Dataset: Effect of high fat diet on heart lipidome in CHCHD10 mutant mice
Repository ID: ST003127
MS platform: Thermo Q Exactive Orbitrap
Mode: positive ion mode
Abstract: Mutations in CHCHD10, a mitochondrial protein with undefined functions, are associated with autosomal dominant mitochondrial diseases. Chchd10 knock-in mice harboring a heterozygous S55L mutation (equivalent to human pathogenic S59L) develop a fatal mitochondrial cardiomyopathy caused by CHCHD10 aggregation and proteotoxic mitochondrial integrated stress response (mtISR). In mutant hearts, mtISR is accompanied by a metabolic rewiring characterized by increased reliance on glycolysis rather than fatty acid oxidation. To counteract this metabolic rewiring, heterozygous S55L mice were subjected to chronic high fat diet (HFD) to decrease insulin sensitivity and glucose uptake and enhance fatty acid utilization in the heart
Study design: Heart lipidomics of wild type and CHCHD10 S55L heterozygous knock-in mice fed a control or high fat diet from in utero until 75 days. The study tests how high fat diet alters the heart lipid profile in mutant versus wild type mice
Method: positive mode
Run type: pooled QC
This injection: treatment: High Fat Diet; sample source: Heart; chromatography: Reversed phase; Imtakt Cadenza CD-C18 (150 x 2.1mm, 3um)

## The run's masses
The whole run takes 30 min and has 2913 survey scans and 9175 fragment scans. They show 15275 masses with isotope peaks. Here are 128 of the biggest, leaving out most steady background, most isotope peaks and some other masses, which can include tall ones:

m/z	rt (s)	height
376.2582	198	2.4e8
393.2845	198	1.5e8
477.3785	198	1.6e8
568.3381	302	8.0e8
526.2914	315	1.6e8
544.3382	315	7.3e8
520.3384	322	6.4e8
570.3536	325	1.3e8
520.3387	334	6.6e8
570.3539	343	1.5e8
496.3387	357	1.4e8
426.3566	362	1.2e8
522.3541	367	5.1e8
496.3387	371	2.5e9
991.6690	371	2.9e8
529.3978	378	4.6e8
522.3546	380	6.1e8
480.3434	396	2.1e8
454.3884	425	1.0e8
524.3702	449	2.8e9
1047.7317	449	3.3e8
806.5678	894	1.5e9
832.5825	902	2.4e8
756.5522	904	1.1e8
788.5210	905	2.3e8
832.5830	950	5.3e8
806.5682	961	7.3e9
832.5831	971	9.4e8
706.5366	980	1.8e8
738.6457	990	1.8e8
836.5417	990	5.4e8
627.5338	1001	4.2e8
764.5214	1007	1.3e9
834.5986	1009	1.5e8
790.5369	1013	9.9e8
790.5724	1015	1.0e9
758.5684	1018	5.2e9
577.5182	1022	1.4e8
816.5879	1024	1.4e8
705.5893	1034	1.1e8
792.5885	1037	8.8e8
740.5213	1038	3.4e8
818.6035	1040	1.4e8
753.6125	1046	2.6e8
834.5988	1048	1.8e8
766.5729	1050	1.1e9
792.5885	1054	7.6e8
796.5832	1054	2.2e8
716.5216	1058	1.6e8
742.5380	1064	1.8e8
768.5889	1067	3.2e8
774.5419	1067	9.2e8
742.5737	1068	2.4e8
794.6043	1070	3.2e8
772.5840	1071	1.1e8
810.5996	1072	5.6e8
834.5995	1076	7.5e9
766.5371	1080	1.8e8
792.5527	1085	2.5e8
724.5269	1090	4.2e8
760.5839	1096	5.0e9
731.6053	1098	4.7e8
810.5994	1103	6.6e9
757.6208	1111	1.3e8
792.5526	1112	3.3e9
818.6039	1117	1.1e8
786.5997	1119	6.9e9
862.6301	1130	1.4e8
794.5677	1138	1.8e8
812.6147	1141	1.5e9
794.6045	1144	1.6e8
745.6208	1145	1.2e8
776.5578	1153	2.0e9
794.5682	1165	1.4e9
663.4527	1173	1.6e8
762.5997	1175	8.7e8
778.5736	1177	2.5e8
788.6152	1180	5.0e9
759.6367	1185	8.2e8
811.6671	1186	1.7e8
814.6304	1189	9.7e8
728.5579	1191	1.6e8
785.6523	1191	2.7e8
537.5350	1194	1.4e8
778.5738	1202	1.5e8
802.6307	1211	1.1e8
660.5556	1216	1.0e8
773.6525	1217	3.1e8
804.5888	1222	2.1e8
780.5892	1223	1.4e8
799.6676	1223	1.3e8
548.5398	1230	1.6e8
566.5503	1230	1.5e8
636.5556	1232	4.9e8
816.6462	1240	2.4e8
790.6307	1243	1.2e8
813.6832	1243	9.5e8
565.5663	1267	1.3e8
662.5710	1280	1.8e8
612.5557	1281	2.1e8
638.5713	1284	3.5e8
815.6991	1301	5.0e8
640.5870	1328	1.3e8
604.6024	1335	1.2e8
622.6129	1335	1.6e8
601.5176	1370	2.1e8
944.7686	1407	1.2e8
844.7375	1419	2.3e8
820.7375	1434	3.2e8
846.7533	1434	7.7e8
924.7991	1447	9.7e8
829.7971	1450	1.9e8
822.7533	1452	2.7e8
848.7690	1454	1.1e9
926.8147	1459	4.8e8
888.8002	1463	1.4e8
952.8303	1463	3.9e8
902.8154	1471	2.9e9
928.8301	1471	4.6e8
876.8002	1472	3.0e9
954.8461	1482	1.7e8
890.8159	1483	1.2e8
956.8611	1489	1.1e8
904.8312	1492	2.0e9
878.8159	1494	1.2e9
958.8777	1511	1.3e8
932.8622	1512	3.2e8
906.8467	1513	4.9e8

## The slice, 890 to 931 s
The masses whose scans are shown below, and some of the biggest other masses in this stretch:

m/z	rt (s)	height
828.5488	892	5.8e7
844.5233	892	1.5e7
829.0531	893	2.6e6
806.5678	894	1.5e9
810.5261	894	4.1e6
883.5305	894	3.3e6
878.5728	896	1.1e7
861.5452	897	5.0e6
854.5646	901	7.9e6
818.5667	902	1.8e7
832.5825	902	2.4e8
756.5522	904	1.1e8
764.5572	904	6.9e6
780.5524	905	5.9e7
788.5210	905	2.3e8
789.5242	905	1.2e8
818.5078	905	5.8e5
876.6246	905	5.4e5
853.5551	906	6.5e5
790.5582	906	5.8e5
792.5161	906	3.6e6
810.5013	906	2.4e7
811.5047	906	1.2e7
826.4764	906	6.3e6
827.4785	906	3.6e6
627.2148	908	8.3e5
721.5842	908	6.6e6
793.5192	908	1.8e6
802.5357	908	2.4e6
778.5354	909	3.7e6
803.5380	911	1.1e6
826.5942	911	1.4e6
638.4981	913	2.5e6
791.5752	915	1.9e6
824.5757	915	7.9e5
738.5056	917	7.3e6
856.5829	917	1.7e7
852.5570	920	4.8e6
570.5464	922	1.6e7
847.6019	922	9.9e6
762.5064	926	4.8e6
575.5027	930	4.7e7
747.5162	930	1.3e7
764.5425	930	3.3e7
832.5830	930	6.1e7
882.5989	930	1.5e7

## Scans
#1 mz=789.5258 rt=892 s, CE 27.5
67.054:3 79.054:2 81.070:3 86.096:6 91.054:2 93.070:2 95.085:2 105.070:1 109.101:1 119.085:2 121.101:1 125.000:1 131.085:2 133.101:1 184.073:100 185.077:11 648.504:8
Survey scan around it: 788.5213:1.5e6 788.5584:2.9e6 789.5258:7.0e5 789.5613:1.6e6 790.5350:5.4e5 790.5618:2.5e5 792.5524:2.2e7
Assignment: The ion is C45H75NO8P+. The selected precursor is its M+1 isotope peak. Estimated probability 0.98. The spectrum may be mixed.

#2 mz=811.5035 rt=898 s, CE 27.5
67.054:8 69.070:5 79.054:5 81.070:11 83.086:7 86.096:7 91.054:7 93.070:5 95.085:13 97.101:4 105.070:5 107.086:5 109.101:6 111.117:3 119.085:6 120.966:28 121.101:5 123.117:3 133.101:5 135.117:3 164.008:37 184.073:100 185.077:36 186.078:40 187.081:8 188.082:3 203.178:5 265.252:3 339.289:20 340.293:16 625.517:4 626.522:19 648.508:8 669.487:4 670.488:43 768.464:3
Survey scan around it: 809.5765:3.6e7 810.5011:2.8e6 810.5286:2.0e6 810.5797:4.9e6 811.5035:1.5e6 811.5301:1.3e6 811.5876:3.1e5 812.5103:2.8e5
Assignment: Small ions: 121.101 C9H13+, 119.085 C9H11+, 109.101 C8H13+, 105.070 C8H9+, 95.085 C7H11+, 93.070 C7H9+, 91.054 C7H7+, 86.096 C5H12N+, 83.086 C6H11+, 81.070 C6H9+, 67.054 C5H7+. No confident formula. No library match. The spectrum may be mixed.

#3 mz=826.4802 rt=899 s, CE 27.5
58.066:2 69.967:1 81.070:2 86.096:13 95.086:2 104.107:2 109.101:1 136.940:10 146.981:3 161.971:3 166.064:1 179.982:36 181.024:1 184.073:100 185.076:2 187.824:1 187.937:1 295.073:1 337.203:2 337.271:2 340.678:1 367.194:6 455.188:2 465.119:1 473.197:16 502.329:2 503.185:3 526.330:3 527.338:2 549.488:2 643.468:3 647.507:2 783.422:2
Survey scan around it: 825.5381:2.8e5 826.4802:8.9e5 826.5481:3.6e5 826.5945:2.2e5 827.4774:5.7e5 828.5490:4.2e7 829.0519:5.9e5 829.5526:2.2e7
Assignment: Tentatively the lipid PE 40:8 (C45H74NO8P, [M+K]+). This ion alone may not settle the call. Estimated probability 0.54.
Assigned peaks:
  179.982 C2H8KNO4P+
  86.096 C5H12N+

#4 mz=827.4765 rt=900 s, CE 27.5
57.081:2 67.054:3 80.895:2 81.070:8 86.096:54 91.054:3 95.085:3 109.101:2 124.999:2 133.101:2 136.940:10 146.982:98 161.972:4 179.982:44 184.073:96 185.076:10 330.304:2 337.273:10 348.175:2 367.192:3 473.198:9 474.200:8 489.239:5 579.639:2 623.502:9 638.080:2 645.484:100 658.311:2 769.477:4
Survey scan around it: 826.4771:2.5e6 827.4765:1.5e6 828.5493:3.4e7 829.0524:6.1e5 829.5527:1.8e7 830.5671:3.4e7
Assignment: Small ions: 86.096 C5H12N+, 81.070 C6H9+. No confident formula. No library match.

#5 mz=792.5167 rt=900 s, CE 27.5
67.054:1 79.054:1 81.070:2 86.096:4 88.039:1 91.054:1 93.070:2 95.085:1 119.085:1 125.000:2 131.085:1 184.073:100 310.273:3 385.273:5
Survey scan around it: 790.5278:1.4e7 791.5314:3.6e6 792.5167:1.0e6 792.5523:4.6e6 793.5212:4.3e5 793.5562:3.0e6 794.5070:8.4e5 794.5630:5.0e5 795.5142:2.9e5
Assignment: Tentatively the lipid PC 36:7;O (C44H74NO9P, [M+H]+). Estimated probability 0.66. The spectrum may be mixed.
Assigned peaks:
  385.273 C25H37O3+

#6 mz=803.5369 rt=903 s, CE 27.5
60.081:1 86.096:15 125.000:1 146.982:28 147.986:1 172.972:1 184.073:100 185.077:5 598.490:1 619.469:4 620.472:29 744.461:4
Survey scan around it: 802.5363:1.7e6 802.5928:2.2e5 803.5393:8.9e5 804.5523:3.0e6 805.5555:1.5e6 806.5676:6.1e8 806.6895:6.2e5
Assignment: The ion is C44H78NNaO8P+. The selected precursor is its M+1 isotope peak. Estimated probability 0.96.

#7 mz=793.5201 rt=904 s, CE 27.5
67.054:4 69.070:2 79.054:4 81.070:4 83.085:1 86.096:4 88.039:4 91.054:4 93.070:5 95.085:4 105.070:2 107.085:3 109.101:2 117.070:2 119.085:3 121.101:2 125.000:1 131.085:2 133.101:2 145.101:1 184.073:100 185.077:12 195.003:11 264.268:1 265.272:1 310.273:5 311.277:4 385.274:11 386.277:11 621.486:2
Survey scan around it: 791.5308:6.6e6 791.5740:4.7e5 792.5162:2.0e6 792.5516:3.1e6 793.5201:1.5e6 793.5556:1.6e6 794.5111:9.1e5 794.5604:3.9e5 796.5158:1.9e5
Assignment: Tentatively the lipid PS O-38:7 (C44H74NO9P, [M+H]+). The selected precursor is its M+1 isotope peak. Estimated probability 0.69. The spectrum may be mixed.

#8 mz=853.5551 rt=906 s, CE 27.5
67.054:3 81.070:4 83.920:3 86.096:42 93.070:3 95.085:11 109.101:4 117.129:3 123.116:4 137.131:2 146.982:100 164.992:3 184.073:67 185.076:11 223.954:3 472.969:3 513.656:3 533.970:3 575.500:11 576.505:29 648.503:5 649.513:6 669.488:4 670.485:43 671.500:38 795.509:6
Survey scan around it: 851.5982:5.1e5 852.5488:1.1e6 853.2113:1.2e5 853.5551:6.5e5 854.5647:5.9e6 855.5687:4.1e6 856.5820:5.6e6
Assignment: Small ions: 95.085 C7H11+, 86.096 C5H12N+. No confident formula. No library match.

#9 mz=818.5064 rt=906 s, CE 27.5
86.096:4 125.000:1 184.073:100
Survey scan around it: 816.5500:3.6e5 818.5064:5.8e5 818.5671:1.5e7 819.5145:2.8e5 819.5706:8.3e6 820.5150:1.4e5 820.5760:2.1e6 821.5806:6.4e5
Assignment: Tentatively the lipid PC 36:5 (C44H78NO8P, [M+K]+). This ion alone may not settle the call. Estimated probability 0.61. The spectrum may be mixed.

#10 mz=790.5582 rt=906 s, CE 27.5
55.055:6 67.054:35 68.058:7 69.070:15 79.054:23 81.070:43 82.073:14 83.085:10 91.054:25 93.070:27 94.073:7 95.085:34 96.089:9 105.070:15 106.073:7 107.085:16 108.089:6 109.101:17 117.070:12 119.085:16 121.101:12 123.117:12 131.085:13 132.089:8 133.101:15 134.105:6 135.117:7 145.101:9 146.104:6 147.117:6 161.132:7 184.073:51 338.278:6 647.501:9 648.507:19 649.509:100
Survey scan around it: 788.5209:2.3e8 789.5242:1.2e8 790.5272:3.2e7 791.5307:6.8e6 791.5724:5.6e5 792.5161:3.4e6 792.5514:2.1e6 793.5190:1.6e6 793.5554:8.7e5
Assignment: Small ions: 161.132 C12H17+, 147.117 C11H15+, 145.101 C11H13+, 135.117 C10H15+, 133.101 C10H13+, 131.085 C10H11+, 123.117 C9H15+, 121.101 C9H13+, 119.085 C9H11+, 117.070 C9H9+, 109.101 C8H13+, 107.085 C8H11+, 105.070 C8H9+, 95.085 C7H11+, 93.070 C7H9+, 91.054 C7H7+, 83.085 C6H11+, 81.070 C6H9+, 79.054 C6H7+, 69.070 C5H9+, 67.054 C5H7+, 55.055 C4H7+. Often a marker: 91.054 (benzyl or tropylium); isomers are possible. No confident formula. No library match. The spectrum may be mixed.

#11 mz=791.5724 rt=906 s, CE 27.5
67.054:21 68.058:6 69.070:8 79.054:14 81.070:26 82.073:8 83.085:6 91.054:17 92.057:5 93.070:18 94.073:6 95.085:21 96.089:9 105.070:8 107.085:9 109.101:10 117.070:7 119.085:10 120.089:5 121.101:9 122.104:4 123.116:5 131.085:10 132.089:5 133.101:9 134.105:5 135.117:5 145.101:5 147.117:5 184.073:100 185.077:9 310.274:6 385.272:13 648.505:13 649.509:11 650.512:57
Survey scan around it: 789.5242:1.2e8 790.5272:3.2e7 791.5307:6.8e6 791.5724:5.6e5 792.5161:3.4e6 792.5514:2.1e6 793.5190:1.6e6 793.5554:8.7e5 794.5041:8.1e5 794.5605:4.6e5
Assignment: Small ions: 133.101 C10H13+, 131.085 C10H11+, 123.116 C9H15+, 121.101 C9H13+, 119.085 C9H11+, 117.070 C9H9+, 109.101 C8H13+, 107.085 C8H11+, 105.070 C8H9+, 95.085 C7H11+, 93.070 C7H9+, 91.054 C7H7+, 83.085 C6H11+, 81.070 C6H9+, 79.054 C6H7+, 69.070 C5H9+, 67.054 C5H7+. Often a marker: 91.054 (benzyl or tropylium); isomers are possible. No confident formula. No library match. The spectrum may be mixed.

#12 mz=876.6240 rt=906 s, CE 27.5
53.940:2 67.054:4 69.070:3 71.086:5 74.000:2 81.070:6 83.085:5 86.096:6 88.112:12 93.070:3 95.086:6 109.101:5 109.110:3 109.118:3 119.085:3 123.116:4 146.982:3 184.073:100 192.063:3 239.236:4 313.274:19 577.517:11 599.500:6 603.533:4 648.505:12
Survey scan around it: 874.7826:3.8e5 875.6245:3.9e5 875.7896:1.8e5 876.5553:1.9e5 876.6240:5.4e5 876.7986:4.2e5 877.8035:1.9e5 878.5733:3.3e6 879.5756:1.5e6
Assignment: Small ions: 95.086 C7H11+, 88.112 C5H14N+, 86.096 C5H12N+, 83.085 C6H11+, 81.070 C6H9+. No confident formula. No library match. The spectrum may be mixed.

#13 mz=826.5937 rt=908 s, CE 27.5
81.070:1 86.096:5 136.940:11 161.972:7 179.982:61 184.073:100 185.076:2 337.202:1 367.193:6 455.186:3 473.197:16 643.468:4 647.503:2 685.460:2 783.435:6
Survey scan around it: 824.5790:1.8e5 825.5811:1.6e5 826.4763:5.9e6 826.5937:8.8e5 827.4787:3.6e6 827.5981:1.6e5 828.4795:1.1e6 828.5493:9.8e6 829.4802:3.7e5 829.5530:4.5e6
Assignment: Probably PC 38:4;O, C46H84NO9P, as [M+H]+. A better scan would help confirm this. Estimated probability 0.74. The spectrum may be mixed.
Assigned peaks:
  86.096 C5H12N+

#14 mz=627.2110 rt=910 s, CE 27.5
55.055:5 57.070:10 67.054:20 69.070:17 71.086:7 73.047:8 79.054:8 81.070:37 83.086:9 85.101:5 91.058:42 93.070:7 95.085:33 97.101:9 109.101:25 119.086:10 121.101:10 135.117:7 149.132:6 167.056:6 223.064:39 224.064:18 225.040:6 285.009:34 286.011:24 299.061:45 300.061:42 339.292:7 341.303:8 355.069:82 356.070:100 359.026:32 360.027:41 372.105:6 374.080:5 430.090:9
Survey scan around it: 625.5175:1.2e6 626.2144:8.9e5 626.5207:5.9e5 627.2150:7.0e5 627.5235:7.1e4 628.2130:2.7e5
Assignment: Small ions: 149.132 C11H17+, 135.117 C10H15+, 121.101 C9H13+, 119.086 C9H11+, 109.101 C8H13+, 97.101 C7H13+, 95.085 C7H11+, 93.070 C7H9+, 85.101 C6H13+, 83.086 C6H11+, 81.070 C6H9+, 79.054 C6H7+, 71.086 C5H11+, 69.070 C5H9+, 67.054 C5H7+, 57.070 C4H9+, 55.055 C4H7+. No confident formula. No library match.

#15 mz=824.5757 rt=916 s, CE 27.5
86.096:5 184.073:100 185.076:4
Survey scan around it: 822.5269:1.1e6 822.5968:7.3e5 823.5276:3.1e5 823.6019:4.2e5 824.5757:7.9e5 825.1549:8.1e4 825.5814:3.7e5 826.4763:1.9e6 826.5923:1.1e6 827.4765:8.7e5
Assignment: Probably PC 38:5;O, C46H82NO9P, as [M+H]+. Estimated probability 0.72.
Assigned peaks:
  86.096 C5H12N+

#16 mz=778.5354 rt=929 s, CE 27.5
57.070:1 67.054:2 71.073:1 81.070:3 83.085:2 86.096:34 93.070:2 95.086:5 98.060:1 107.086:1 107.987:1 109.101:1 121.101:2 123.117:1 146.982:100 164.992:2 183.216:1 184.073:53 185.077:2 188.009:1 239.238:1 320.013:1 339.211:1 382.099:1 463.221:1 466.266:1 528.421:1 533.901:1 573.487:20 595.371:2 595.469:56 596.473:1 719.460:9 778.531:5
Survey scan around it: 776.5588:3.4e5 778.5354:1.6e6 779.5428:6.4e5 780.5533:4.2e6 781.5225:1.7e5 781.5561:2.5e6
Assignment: Likely formula C42H78NO8P ([M+Na]+, ion C42H78NNaO8P+). Estimated probability 0.96.
Assigned peaks:
  778.531 C42H78NNaO8P+ precursor
  719.460 C39H69NaO8P+
  573.487 C37H65O4+
  146.982 C2H5NaO4P+
  95.086 C7H11+
  86.096 C5H12N+

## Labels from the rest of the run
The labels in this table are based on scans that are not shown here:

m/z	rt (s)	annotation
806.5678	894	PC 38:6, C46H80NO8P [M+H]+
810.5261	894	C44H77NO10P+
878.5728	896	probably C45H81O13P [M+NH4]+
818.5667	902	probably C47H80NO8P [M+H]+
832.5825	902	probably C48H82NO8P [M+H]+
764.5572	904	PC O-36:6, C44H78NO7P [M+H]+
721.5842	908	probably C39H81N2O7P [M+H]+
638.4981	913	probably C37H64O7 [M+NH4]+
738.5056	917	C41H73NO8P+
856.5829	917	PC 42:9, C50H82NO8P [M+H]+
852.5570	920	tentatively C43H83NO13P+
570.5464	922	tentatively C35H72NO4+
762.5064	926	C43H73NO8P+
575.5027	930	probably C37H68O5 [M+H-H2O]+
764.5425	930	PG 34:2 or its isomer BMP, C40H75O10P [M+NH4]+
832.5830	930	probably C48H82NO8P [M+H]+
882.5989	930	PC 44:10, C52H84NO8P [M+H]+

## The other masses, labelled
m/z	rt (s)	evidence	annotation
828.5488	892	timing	probably [M+Na]+ of the molecule that gives 806.5678 (PC 38:6)
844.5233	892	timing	probably [M+K]+ of the molecule that gives 806.5678 (PC 38:6)
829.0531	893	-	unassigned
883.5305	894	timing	probably [M+Na]+ of the molecule that gives 878.5728 (C45H81O13P)
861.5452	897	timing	probably [M+H]+ of the molecule that gives 878.5728 (C45H81O13P)
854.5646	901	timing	probably [M+Na]+ of the molecule that gives 832.5825 (C48H82NO8P)
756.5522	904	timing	probably [M+H]+ of the molecule that gives 778.5354 (C42H78NO8P)
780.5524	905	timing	probably [M+H]+ of the molecule that gives 818.5078 (tentatively PC 36:5)
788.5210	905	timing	probably [M+H]+ of the molecule that gives 826.4764 (tentatively PE 40:8)
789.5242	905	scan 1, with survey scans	probably an isotope peak of 788.5210
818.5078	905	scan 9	tentatively PC 36:5, C44H78NO8P [M+K]+ (the spectrum may be mixed)
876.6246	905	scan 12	unassigned
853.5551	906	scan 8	unassigned
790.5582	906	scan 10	unassigned
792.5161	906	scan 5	tentatively PC 36:7;O, C44H74NO9P [M+H]+ (the spectrum may be mixed)
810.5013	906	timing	probably [M+Na]+ of the molecule that gives 826.4764 (tentatively PE 40:8)
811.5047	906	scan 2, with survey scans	probably an isotope peak of 810.5013
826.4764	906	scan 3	tentatively PE 40:8, C45H74NO8P [M+K]+
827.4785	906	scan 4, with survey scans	probably an isotope peak of 826.4764
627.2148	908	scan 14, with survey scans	probably an isotope peak of 626.2142
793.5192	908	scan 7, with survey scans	probably an isotope peak of 792.5161
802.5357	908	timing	probably [M+Na]+ of the molecule that gives 818.5078 (tentatively PC 36:5)
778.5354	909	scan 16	probably C42H78NO8P [M+Na]+
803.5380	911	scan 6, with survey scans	probably an isotope peak of 802.5357
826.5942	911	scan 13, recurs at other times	likely PC 38:4;O, C46H84NO9P [M+H]+ (the spectrum may be mixed) (perhaps background, or a peak's tail)
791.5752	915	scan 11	unassigned
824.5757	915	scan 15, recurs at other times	likely PC 38:5;O, C46H82NO9P [M+H]+ (perhaps background, or a peak's tail)
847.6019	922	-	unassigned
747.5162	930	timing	probably [M+H]+ of the molecule that gives 764.5425 (PG 34:2 or its isomer BMP)

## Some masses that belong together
- At 894 s, 3 masses probably come from one molecule, PC 38:6 (C46H80NO8P): 806.5678 [M+H]+, 828.5488 [M+Na]+ and 844.5233 [M+K]+.
- At 896 s, 3 masses probably come from one molecule, C45H81O13P: 878.5728 [M+NH4]+, 861.5452 [M+H]+ and 883.5305 [M+Na]+.
- At 902 s, 2 masses probably come from one molecule, C48H82NO8P: 832.5825 [M+H]+ and 854.5646 [M+Na]+.
- At 905 s, 3 masses probably come from one molecule, tentatively PC 36:5 (C44H78NO8P): 818.5078 [M+K]+, 780.5524 [M+H]+ and 802.5357 [M+Na]+.
- At 906 s, 3 masses probably come from one molecule, tentatively PE 40:8 (C45H74NO8P): 826.4764 [M+K]+, 788.5210 [M+H]+ and 810.5013 [M+Na]+.
- At 909 s, 2 masses probably come from one molecule, C42H78NO8P: 778.5354 [M+Na]+ and 756.5522 [M+H]+.
- At 930 s, 2 masses probably come from one molecule, PG 34:2 or its isomer BMP (C40H75O10P): 764.5425 [M+NH4]+ and 747.5162 [M+H]+.